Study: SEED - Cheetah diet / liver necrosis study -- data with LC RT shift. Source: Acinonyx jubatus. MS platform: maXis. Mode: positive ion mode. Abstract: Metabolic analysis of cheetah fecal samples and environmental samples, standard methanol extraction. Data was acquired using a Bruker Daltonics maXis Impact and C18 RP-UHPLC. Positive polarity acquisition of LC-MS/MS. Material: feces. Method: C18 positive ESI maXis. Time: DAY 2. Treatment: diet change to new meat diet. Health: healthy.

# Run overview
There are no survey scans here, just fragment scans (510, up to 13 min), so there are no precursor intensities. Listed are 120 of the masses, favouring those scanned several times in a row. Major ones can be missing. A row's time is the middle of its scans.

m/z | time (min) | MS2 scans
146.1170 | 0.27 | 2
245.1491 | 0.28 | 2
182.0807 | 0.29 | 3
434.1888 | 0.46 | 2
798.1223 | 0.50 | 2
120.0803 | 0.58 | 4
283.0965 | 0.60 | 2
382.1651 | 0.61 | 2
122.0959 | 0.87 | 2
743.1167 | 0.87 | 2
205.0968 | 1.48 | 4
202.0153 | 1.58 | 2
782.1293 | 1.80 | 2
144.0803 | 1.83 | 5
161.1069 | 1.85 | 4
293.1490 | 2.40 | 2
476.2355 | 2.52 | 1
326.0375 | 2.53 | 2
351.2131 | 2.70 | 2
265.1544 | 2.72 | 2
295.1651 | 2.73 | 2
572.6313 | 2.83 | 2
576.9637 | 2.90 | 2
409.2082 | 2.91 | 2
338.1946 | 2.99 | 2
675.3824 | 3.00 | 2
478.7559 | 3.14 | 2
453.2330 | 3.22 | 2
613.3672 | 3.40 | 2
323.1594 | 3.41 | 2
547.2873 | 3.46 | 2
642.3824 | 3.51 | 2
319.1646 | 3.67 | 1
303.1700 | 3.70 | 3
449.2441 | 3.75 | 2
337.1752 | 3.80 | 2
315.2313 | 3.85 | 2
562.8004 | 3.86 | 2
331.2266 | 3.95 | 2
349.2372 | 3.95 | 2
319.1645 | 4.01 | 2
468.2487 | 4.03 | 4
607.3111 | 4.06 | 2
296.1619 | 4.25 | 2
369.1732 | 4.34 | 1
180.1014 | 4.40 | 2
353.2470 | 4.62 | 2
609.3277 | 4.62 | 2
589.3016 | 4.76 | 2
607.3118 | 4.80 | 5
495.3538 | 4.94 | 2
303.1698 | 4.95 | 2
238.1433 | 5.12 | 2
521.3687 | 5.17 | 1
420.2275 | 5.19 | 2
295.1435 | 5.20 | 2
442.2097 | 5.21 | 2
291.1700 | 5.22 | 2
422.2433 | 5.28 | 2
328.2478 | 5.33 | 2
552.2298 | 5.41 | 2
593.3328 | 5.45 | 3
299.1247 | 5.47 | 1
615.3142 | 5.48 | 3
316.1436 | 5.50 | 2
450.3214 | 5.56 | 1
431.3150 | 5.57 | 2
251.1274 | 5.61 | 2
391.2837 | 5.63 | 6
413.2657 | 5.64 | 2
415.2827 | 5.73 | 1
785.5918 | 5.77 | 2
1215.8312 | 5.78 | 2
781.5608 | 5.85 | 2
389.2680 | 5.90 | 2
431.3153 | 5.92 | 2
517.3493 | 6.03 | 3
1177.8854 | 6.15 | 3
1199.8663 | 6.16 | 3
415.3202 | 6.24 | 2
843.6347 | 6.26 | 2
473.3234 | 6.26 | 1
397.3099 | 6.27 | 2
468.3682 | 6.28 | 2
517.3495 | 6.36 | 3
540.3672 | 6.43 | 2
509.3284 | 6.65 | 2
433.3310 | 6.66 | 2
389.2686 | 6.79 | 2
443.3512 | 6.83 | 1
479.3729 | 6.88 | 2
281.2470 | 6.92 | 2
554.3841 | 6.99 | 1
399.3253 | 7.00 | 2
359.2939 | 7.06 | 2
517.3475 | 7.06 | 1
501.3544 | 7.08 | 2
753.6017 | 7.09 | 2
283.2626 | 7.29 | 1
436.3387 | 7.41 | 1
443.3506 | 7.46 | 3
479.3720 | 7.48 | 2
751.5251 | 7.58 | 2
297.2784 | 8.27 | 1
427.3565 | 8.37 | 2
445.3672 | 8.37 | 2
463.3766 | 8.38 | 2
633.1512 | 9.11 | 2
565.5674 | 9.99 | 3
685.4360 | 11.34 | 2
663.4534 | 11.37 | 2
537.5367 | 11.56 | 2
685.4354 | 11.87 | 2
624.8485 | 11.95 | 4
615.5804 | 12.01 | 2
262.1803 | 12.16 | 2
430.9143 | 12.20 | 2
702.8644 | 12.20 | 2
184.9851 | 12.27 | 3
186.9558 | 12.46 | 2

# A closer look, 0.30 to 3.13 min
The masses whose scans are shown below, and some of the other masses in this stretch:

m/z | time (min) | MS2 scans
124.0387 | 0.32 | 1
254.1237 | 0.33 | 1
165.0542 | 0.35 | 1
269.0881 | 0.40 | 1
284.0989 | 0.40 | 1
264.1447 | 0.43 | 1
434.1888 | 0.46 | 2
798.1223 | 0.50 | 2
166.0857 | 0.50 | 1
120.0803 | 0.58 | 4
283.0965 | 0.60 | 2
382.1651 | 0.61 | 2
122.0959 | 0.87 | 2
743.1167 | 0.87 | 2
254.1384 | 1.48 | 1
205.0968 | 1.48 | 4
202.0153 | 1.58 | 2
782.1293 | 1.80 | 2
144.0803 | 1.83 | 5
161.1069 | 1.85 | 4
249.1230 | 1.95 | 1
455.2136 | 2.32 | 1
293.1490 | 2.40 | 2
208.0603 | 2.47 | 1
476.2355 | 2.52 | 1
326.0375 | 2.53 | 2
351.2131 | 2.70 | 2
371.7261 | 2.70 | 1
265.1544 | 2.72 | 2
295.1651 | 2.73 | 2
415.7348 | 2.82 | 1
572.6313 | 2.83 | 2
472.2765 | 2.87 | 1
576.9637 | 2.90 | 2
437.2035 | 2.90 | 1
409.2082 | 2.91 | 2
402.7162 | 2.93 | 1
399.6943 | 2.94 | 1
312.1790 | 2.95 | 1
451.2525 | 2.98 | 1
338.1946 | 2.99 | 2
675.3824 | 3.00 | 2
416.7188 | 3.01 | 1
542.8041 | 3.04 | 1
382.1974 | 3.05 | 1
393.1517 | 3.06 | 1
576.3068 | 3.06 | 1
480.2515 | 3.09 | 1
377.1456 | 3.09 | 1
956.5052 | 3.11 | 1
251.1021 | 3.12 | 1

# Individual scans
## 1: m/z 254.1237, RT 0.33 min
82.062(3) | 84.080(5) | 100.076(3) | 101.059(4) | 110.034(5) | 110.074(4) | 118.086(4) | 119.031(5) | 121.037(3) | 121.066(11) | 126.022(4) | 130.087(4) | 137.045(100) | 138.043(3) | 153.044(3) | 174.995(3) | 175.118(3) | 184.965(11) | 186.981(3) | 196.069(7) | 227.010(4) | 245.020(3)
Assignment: Small ions: 137.045 C5H5N4O+. Formula candidates: C10H16N5O3+ 0.08.

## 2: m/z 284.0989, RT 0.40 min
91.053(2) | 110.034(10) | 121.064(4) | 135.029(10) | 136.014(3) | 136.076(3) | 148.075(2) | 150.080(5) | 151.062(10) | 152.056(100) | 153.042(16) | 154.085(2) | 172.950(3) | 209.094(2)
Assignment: Likely formula C10H13N5O5 ([M+H]+, ion C10H14N5O5+).
Annotated peaks:
- 153.042 = C7H7NO3+•
- 152.056 = C5H6N5O+ (C5H8O4 lost)
- 151.062 = C8H9NO2+•
- 110.034 = C4H4N3O+ (C6H10N2O4 lost)
Structure candidates for C10H13N5O5 [M+H]+, most likely first:
- Guanosine, Nc1nc2c(ncn2C2OC(CO)C(O)C2O)c(=O)[nH]1: 0.42
- none of these: 0.58

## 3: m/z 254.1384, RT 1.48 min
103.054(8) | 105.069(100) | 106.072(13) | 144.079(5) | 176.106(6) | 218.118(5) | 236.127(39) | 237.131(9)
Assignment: Likely formula C13H19NO4 ([M+H]+, ion C13H20NO4+).
Annotated peaks:
- 236.127 = C13H18NO3+ (H2O lost)
- 218.118 = C13H16NO2+ (2 H2O lost)
- 176.106 = C11H14NO+ (C2H6O3 lost)
- 144.079 = C10H10N+
- 105.069 = C8H9+ (C5H11NO4 lost)
- 103.054 = C8H7+ (C5H13NO4 lost)

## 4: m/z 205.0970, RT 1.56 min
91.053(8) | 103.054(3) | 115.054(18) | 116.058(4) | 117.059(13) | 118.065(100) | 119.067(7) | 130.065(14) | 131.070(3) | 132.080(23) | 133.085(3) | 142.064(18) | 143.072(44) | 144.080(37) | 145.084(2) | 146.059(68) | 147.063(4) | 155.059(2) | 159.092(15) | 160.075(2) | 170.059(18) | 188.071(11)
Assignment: Neutral formula C11H12N2O2 ([M+H]+); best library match Tryptophan, SMILES NC(Cc1c[nH]c2ccccc12)C(=O)O. No standard was run, so an isomer is possible.
Annotated peaks:
- 188.071 = C11H10NO2+ (NH3 lost)
- 170.059 = C11H8NO+ (H2O + NH3 lost)
- 159.092 = C10H11N2+ tryptophan immonium
- 146.059 = C9H8NO+ (C2H5NO lost)
- 144.080 = C10H10N+ (CH3NO2 lost)
- 143.072 = C10H9N+•
- 142.064 = C10H8N+ (CH5NO2 lost)
- 132.080 = C9H10N+ (piece *Cc1c[nH]c2ccccc12)
- 130.065 = C9H8N+ indolylmethyl (quinolinium)
- 118.065 = C8H8N+ (piece *c1c[nH]c2ccccc12)
- 115.054 = C9H7+ (C2H6N2O2 lost)
- 91.053 = C7H7+ (C4H6N2O2 lost)

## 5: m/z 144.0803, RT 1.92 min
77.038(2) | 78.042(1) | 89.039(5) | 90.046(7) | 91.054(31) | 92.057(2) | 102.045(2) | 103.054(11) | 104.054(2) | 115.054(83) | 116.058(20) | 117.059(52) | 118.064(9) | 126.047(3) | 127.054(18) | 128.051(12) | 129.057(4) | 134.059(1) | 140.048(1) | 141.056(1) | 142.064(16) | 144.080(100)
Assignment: Composition C10H10N+; not identified further.
Annotated peaks:
- 144.080 = C10H10N+ (precursor)
- 127.054 = C10H7+ (NH3 lost)
- 115.054 = C9H7+ (CH3N lost)
- 103.054 = C8H7+ (C2H3N lost)
- 91.054 = C7H7+ (C3H3N lost)
- 89.039 = C7H5+ (C3H5N lost)

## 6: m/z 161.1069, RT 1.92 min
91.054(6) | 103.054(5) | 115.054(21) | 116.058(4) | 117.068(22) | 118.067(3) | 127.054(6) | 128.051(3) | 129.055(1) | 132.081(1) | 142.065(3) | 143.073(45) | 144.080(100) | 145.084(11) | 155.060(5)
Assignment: [M+H]+ of C10H12N2, probably Tryptamine, NCCc1c[nH]c2ccccc12.
Annotated peaks:
- 144.080 = C10H10N+ (NH3 lost)
- 143.073 = C10H9N+•
- 115.054 = C9H7+ (CH6N2 lost)
- 103.054 = C8H7+ (C2H6N2 lost)
- 91.054 = C7H7+ (C3H6N2 lost)
Structure candidates for C10H12N2 [M+H]+, most likely first:
- Tryptamine, NCCc1c[nH]c2ccccc12: 0.83
- none of these: 0.17

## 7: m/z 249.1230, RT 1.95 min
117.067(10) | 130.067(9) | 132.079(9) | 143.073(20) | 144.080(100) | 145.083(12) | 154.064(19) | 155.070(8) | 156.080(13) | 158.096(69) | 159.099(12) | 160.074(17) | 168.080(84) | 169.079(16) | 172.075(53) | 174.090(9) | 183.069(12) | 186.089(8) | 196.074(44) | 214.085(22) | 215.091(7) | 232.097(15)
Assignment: Likely formula C13H16N2O3 ([M+H]+, ion C13H17N2O3+).
Annotated peaks:
- 232.097 = C13H14NO3+ (NH3 lost)
- 214.085 = C13H12NO2+ (H2O + NH3 lost)
- 196.074 = C13H10NO+ (2 H2O + NH3 lost)
- 174.090 = C11H12NO+ (C2H5NO2 lost)
- 172.075 = C11H10NO+ (C2H7NO2 lost)
- 168.080 = C12H10N+
- 160.074 = C10H10NO+ (C3H7NO2 lost)
- 158.096 = C11H12N+ (C2H5NO3 lost)
- 156.080 = C11H10N+ (C2H7NO3 lost)
- 154.064 = C11H8N+
- 144.080 = C10H10N+ (C3H7NO3 lost)
- 143.073 = C10H9N+•
Structure candidates for C13H16N2O3 [M+H]+, most likely first:
- 2-amino-3-[2-(2-hydroxyethyl)-1H-indol-3-yl]propanoic acid, NC(Cc1c(CCO)[nH]c2ccccc12)C(=O)O: 0.26
- NC(CC12COCC1Nc1ccccc12)C(=O)O: 0.06
- NC(CC12CCOC1Nc1ccccc12)C(=O)O: 0.04
- NC(CC12OCCC1Nc1ccccc12)C(=O)O: 0.04
- none of these: 0.60

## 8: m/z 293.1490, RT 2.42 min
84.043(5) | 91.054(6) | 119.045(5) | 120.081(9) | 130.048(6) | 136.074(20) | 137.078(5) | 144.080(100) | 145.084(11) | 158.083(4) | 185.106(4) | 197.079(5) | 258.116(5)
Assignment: Ion formula probably C15H21N2O4+.
Annotated peaks:
- 197.079 = C10H13O4+ (C5H8N2 lost)
- 185.106 = C12H13N2+ (C3H8O4 lost)
- 144.080 = C10H10N+ (C5H11NO4 lost)
- 130.048 = C5H8NO3+ (C10H13NO lost)
- 120.081 = C8H10N+ (C7H11NO4 lost)
- 119.045 = C3H7N2O3+ (C12H14O lost)
- 91.054 = C7H7+
- 84.043 = C4H6NO+
Structure candidates for C15H20N2O4 [M+H]+, most likely first:
- NCCc1cn(C2OC(CO)C(O)C2O)c2ccccc12 (in silico): 0.15
- none of these: 0.85

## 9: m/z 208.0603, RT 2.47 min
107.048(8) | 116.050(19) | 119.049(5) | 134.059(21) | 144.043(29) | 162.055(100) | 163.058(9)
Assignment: Likely formula C10H9NO4 ([M+H]+, ion C10H10NO4+).
Annotated peaks:
- 162.055 = C9H8NO2+ (CH2O2 lost)
- 144.043 = C9H6NO+ (CH2O2 + H2O lost)
- 134.059 = C8H8NO+ (C2H2O3 lost)
- 119.049 = C8H7O+ (C2H3NO3 lost)
- 116.050 = C8H6N+ (C2H4O4 lost)
- 107.048 = C7H7O+ (C3H3NO3 lost)
Structure candidates for C10H9NO4 [M+H]+, most likely first:
- 2-(7-hydroxy-2-oxo-1,3-dihydroindol-3-yl)acetic acid, O=C(O)CC1C(=O)Nc2c(O)cccc21: 0.14
- 2-(6-hydroxy-2-oxo-1,3-dihydroindol-3-yl)acetic acid, O=C(O)CC1C(=O)Nc2cc(O)ccc21: 0.05
- 2-(5-hydroxy-2-oxo-1,3-dihydroindol-3-yl)acetic acid, O=C(O)CC1C(=O)Nc2ccc(O)cc21 (in silico): 0.03
- none of these: 0.78

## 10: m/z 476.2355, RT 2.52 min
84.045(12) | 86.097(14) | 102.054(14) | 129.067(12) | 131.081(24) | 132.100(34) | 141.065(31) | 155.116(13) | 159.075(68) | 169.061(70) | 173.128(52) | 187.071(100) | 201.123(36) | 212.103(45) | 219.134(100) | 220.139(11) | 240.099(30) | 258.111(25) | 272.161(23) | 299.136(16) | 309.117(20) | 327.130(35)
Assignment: Likely formula C19H33N5O9 ([M+H]+, ion C19H34N5O9+).
Annotated peaks:
- 327.130 = C13H19N4O6+ (C6H15NO3 lost)
- 309.117 = C12H21O9+ (C7H13N5 lost)
- 299.136 = C14H21NO6+•
- 258.111 = C15H16NO3+
- 219.134 = C9H19N2O4+
- 212.103 = C11H16O4+•
- 201.123 = C9H17N2O3+
- 187.071 = C7H11N2O4+
- 173.128 = C8H17N2O2+
- 169.061 = C7H9N2O3+
- 159.075 = C6H11N2O3+
- 141.065 = C6H9N2O2+
- 131.081 = C5H11N2O2+
- 102.054 = C4H8NO2+
- 86.097 = C5H12N+
- 84.045 = C4H6NO+

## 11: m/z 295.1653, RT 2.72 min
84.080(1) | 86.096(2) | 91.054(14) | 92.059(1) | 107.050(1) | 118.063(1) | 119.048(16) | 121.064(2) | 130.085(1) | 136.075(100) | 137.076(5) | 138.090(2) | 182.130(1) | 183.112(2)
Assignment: [M+H]+, C15H22N2O4, CC(C)CC(NC(=O)C(N)Cc1ccc(O)cc1)C(=O)O, H-Tyr-Leu-OH [level 2] The isomer H-Tyr-Ile-OH (CCC(C)C(NC(=O)C(N)Cc1ccc(O)cc1)C(=O)O) fits about as well.
Annotated peaks:
- 136.075 = C8H10NO+ (C7H13NO3 lost)
- 130.085 = C6H12NO2+ (C9H11NO2 lost)
- 121.064 = C8H9O+ (C7H14N2O3 lost)
- 119.048 = C8H7O+ (C7H16N2O3 lost)
- 91.054 = C7H7+
- 86.096 = C5H12N+

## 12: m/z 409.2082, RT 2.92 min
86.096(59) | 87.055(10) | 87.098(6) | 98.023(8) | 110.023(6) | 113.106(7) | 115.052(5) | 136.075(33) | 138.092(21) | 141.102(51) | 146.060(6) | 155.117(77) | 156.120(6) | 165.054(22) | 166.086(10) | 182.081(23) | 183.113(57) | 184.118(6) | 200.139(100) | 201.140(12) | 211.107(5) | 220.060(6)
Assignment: Tentatively Asn-Leu-Tyr, CC(C)CC(NC(=O)C(N)CC(N)=O)C(=O)NC(Cc1ccc(O)cc1)C(=O)O or a related isomer (C19H28N4O6, [M+H]+).
Annotated peaks:
- 220.060 = C11H10NO4+ (C8H19N3O2 lost)
- 211.107 = C10H15N2O3+ (C9H14N2O3 lost)
- 200.139 = C9H18N3O2+
- 183.113 = C9H15N2O2+
- 182.081 = C9H12NO3+
- 166.086 = C9H12NO2+
- 165.054 = C9H9O3+
- 155.117 = C8H15N2O+
- 146.060 = C9H8NO+
- 141.102 = C7H13N2O+
- 138.092 = C8H12NO+
- 136.075 = C8H10NO+
- 110.023 = C5H4NO2+
- 98.023 = C4H4NO2+
- 87.055 = C3H7N2O+
- 86.096 = C5H12N+
Structure candidates for C19H28N4O6 [M+H]+, most likely first:
- Asn-Leu-Tyr, CC(C)CC(NC(=O)C(N)CC(N)=O)C(=O)NC(Cc1ccc(O)cc1)C(=O)O: 0.42
- Asn-Ile-Tyr, CCC(C)C(NC(=O)C(N)CC(N)=O)C(=O)NC(Cc1ccc(O)cc1)C(=O)O: 0.10
- none of these: 0.48

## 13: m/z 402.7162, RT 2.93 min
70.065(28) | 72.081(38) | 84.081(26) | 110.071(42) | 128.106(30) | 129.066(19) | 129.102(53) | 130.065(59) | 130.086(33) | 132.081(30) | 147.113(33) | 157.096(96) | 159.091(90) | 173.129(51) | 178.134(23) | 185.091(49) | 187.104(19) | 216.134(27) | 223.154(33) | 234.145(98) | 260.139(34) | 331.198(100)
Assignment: Small ions: 159.091 C10H11N2+, 132.081 C9H10N+, 130.086 C6H12NO2+, 129.102 C6H13N2O+, 110.071 C5H8N3+, 84.081 C5H10N+, 72.081 C4H10N+, 70.065 C4H8N+. Possible markers: 159.091 (tryptophan immonium), 110.071 (histidine immonium), 84.081 (lysine or pipecolate immonium).

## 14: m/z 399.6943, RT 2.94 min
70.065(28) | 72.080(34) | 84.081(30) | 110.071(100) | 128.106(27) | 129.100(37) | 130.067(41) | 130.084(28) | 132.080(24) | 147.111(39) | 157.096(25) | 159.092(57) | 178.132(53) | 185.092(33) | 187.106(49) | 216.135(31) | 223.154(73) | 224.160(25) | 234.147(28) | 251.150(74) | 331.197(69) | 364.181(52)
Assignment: Small ions: 132.080 C9H10N+, 72.080 C4H10N+, 70.065 C4H8N+. Possible markers: 70.065 (proline immonium).

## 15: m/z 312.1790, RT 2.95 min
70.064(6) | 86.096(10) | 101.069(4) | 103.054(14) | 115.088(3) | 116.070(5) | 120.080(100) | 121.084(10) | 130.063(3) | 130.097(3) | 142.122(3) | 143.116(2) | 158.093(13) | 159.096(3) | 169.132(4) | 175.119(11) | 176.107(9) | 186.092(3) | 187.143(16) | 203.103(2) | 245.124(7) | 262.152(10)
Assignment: Small ions: 120.080 C8H10N+, 116.070 C5H10NO2+, 103.054 C8H7+, 86.096 C5H12N+, 70.064 C4H8N+. Possible markers: 120.080 (phenylalanine immonium). Formula candidates: C16H26NO5+ 0.24.

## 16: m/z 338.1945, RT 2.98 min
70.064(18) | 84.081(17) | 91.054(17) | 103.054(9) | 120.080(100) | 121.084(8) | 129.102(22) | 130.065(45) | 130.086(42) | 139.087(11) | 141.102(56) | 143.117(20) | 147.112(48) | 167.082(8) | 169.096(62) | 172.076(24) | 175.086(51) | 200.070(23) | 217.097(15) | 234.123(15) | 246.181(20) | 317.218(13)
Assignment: Ion formula probably C16H29NNaO5+. This ion alone may not settle the call.

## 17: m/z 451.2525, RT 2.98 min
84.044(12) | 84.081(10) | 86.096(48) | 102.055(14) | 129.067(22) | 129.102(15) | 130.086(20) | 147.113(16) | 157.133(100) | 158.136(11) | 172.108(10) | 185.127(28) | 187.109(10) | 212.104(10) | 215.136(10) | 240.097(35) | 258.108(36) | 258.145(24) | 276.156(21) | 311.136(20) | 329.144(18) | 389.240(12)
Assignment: Small ions: 157.133 C8H17N2O+, 129.102 C6H13N2O+, 102.055 C4H8NO2+, 86.096 C5H12N+, 84.081 C5H10N+, 84.044 C4H6NO+. Possible markers: 86.096 (leucine or isoleucine immonium).

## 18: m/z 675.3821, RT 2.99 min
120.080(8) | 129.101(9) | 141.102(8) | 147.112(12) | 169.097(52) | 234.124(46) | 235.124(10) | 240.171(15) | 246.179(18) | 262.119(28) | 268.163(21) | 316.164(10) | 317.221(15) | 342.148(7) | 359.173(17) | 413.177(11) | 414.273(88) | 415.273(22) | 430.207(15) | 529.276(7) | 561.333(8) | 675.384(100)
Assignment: Likely formula C32H50N8O8 ([M+H]+, ion C32H51N8O8+). Class: Carboxylic acids and derivatives.
Annotated peaks:
- 675.384 = C32H51N8O8+ (precursor)
- 561.333 = C23H45N8O8+ (C9H6 lost)
- 430.207 = C21H28N5O5+
- 414.273 = C24H36N3O3+
- 413.177 = C16H25N6O7+
- 342.148 = C23H20NO2+
- 317.221 = C19H29N2O2+
- 316.164 = C17H22N3O3+
- 246.179 = C11H24N3O3+
- 234.124 = C14H18O3+•
- 169.097 = C8H13N2O2+
- 147.112 = C6H15N2O2+
- 141.102 = C7H13N2O+
- 129.101 = C6H13N2O+
- 120.080 = C8H10N+
Structure candidates for C32H50N8O8 [M+H]+, most likely first:
- CC(NC(=O)C1CCCN1C(=O)C(Cc1ccccc1)NC(=O)C(N)CC(N)=O)C(=O)NC(C(=O)NC(CCCCN)C(=O)O)C(C)C (in silico): 0.22
- none of these: 0.78

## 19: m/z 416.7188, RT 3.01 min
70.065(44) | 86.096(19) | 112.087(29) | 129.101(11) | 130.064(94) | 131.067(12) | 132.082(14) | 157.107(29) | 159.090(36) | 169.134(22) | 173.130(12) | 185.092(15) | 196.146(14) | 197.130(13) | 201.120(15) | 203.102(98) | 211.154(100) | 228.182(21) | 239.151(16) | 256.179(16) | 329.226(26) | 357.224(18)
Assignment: Small ions: 157.107 C6H13N4O+, 112.087 C5H10N3+, 86.096 C5H12N+, 70.065 C4H8N+. Possible markers: 70.065 (proline immonium).

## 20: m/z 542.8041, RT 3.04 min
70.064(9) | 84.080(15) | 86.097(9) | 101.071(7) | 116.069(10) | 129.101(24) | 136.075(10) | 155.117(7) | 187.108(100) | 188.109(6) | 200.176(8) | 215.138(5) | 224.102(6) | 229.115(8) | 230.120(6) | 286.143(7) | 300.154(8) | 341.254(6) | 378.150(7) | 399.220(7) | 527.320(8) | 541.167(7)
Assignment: Small ions: 136.075 C8H10NO+, 101.071 C4H9N2O+, 86.097 C5H12N+, 70.064 C4H8N+.

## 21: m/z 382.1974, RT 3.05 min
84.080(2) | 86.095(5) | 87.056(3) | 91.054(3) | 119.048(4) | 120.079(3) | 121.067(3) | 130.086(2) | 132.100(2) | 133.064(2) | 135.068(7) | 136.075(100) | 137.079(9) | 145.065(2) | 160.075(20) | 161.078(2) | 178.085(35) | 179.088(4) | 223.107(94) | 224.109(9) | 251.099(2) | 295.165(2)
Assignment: Tentatively Ser-Tyr-Ile, CCC(C)C(NC(=O)C(Cc1ccc(O)cc1)NC(=O)C(N)CO)C(=O)O or a related isomer (C18H27N3O6, [M+H]+).
Annotated peaks:
- 223.107 = C11H15N2O3+ (C7H13NO3 lost)
- 178.085 = C10H12NO2+
- 160.075 = C10H10NO+
- 136.075 = C8H10NO+
- 86.095 = C5H12N+
Structure candidates for C18H27N3O6 [M+H]+, most likely first:
- Ser-Tyr-Ile, CCC(C)C(NC(=O)C(Cc1ccc(O)cc1)NC(=O)C(N)CO)C(=O)O: 0.17
- Ser-Tyr-Leu, CC(C)CC(NC(=O)C(Cc1ccc(O)cc1)NC(=O)C(N)CO)C(=O)O: 0.13
- none of these: 0.70

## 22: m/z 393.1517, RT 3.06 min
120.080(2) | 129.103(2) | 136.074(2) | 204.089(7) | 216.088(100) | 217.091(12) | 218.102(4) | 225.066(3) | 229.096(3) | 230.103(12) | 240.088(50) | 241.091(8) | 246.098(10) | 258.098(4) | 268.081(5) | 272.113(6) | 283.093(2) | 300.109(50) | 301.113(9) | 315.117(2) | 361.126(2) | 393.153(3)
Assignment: Tentatively COC(=O)NC(C(=O)OC)C(O)Cc1c(C)nc2n(C)c3nc[nH]c3c(=O)n12 (C16H20N6O6, [M+H]+).
Annotated peaks:
- 393.153 = C16H21N6O6+ (precursor)
- 300.109 = C14H14N5O3+ (C2H7NO3 lost)
- 272.113 = C13H14N5O2+ (C3H7NO4 lost)
- 258.098 = C12H12N5O2+ (C4H9NO4 lost)
- 246.098 = C11H12N5O2+ (C5H9NO4 lost)
- 240.088 = C12H10N5O+ (C4H11NO5 lost)
- 230.103 = C11H12N5O+ (C5H9NO5 lost)
- 216.088 = C10H10N5O+ (C6H11NO5 lost)
Structure candidates for C16H20N6O6 [M+H]+, most likely first:
- COC(=O)NC(C(=O)OC)C(O)Cc1c(C)nc2n(C)c3nc[nH]c3c(=O)n12: 0.65
- COC(=O)NC(CC(O)c1c(C)nc2n(C)c3nc[nH]c3c(=O)n12)C(=O)OC (in silico): 0.03
- none of these: 0.32

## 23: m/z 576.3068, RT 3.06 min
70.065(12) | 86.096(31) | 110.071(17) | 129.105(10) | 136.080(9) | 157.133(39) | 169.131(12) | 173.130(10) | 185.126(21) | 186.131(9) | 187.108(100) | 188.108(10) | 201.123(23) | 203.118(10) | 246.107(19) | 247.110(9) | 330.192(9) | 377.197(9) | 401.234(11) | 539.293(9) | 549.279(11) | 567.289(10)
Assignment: Ion formula probably C24H43N6O10+. The selected precursor is its M+1 isotope peak.

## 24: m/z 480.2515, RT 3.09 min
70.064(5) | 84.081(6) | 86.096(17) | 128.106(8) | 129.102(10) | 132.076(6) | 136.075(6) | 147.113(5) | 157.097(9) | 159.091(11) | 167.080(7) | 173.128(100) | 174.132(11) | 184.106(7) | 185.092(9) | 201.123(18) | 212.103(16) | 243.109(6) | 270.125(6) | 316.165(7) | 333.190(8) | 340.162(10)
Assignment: Small ions: 173.128 C8H17N2O2+, 159.091 C10H11N2+, 136.075 C8H10NO+, 129.102 C6H13N2O+, 128.106 C7H14NO+, 86.096 C5H12N+, 84.081 C5H10N+. Possible markers: 86.096 (leucine or isoleucine immonium).

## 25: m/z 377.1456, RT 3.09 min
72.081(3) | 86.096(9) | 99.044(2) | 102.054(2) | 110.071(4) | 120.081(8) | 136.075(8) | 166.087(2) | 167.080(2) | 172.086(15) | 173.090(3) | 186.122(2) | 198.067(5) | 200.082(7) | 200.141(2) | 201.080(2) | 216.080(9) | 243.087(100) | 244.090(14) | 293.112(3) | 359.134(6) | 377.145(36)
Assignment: [M+H]+ of C17H20N4O6. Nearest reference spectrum Riboflavin, Cc1cc2nc3c(=O)[nH]c(=O)nc-3n(CC(O)C(O)C(O)CO)c2cc1C; the fit is partial, so an isomer is as likely.
Annotated peaks:
- 377.145 = C17H21N4O6+ (precursor)
- 359.134 = C17H19N4O5+ (H2O lost)
- 243.087 = C12H11N4O2+ (C5H10O4 lost)
- 172.086 = C10H10N3+
- 99.044 = C5H7O2+

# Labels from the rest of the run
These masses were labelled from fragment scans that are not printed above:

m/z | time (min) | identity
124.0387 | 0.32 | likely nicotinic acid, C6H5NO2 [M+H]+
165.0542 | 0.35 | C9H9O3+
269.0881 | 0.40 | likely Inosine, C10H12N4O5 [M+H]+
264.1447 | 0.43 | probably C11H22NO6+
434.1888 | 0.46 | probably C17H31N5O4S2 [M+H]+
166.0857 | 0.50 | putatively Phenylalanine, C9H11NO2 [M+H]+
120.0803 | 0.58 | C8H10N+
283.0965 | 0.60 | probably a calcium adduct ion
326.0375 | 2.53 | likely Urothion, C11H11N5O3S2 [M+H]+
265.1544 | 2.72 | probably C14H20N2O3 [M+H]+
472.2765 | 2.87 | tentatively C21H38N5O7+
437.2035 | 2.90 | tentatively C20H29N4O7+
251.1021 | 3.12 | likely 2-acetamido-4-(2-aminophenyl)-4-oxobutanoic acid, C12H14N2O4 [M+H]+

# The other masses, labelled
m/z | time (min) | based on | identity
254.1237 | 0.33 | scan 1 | no label
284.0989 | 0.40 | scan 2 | probably C10H13N5O5 [M+H]+
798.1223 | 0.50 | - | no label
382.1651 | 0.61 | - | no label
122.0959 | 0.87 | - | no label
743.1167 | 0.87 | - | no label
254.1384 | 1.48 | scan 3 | probably C13H19NO4 [M+H]+
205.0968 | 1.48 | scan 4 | putatively Tryptophan, C11H12N2O2 [M+H]+
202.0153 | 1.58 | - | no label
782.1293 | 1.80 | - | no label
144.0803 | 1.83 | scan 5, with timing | probably [M+H-NH3]+ of the molecule that gives 161.1069 (likely Tryptamine)
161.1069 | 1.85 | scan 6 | likely Tryptamine, C10H12N2 [M+H]+
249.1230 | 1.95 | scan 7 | probably C13H16N2O3 [M+H]+
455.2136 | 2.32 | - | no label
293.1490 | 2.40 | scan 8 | tentatively C15H21N2O4+
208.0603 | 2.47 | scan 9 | probably C10H9NO4 [M+H]+
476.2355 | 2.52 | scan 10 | probably C19H33N5O9 [M+H]+
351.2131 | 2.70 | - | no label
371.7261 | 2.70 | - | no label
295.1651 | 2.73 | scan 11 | putatively H-Tyr-Leu-OH or an isomer, C15H22N2O4 [M+H]+
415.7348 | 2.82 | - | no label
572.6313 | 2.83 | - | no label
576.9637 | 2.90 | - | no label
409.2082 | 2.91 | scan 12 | tentatively Asn-Leu-Tyr or an isomer, C19H28N4O6 [M+H]+
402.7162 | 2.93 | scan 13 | no label
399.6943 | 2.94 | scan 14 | no label
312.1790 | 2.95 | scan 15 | no label
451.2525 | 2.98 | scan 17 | no label
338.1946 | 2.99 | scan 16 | tentatively C16H29NNaO5+
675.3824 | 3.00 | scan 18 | probably C32H50N8O8 [M+H]+
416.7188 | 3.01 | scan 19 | no label
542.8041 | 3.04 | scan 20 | no label
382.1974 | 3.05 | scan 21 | tentatively Ser-Tyr-Ile or an isomer, C18H27N3O6 [M+H]+
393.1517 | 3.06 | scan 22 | tentatively COC(=O)NC(C(=O)OC)C(O)Cc1c(C)nc2n(C)c3nc[nH]c3c(=O)n12, C16H20N6O6 [M+H]+
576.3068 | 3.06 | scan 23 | perhaps an isotope peak of C24H43N6O10+
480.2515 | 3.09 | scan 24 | no label
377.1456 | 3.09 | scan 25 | tentatively Riboflavin or an isomer, C17H20N4O6 [M+H]+
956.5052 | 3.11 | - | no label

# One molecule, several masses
- At 1.85 min, 2 masses probably come from one molecule, likely Tryptamine (C10H12N2): 161.1069 [M+H]+ and 144.0803 [M+H-NH3]+.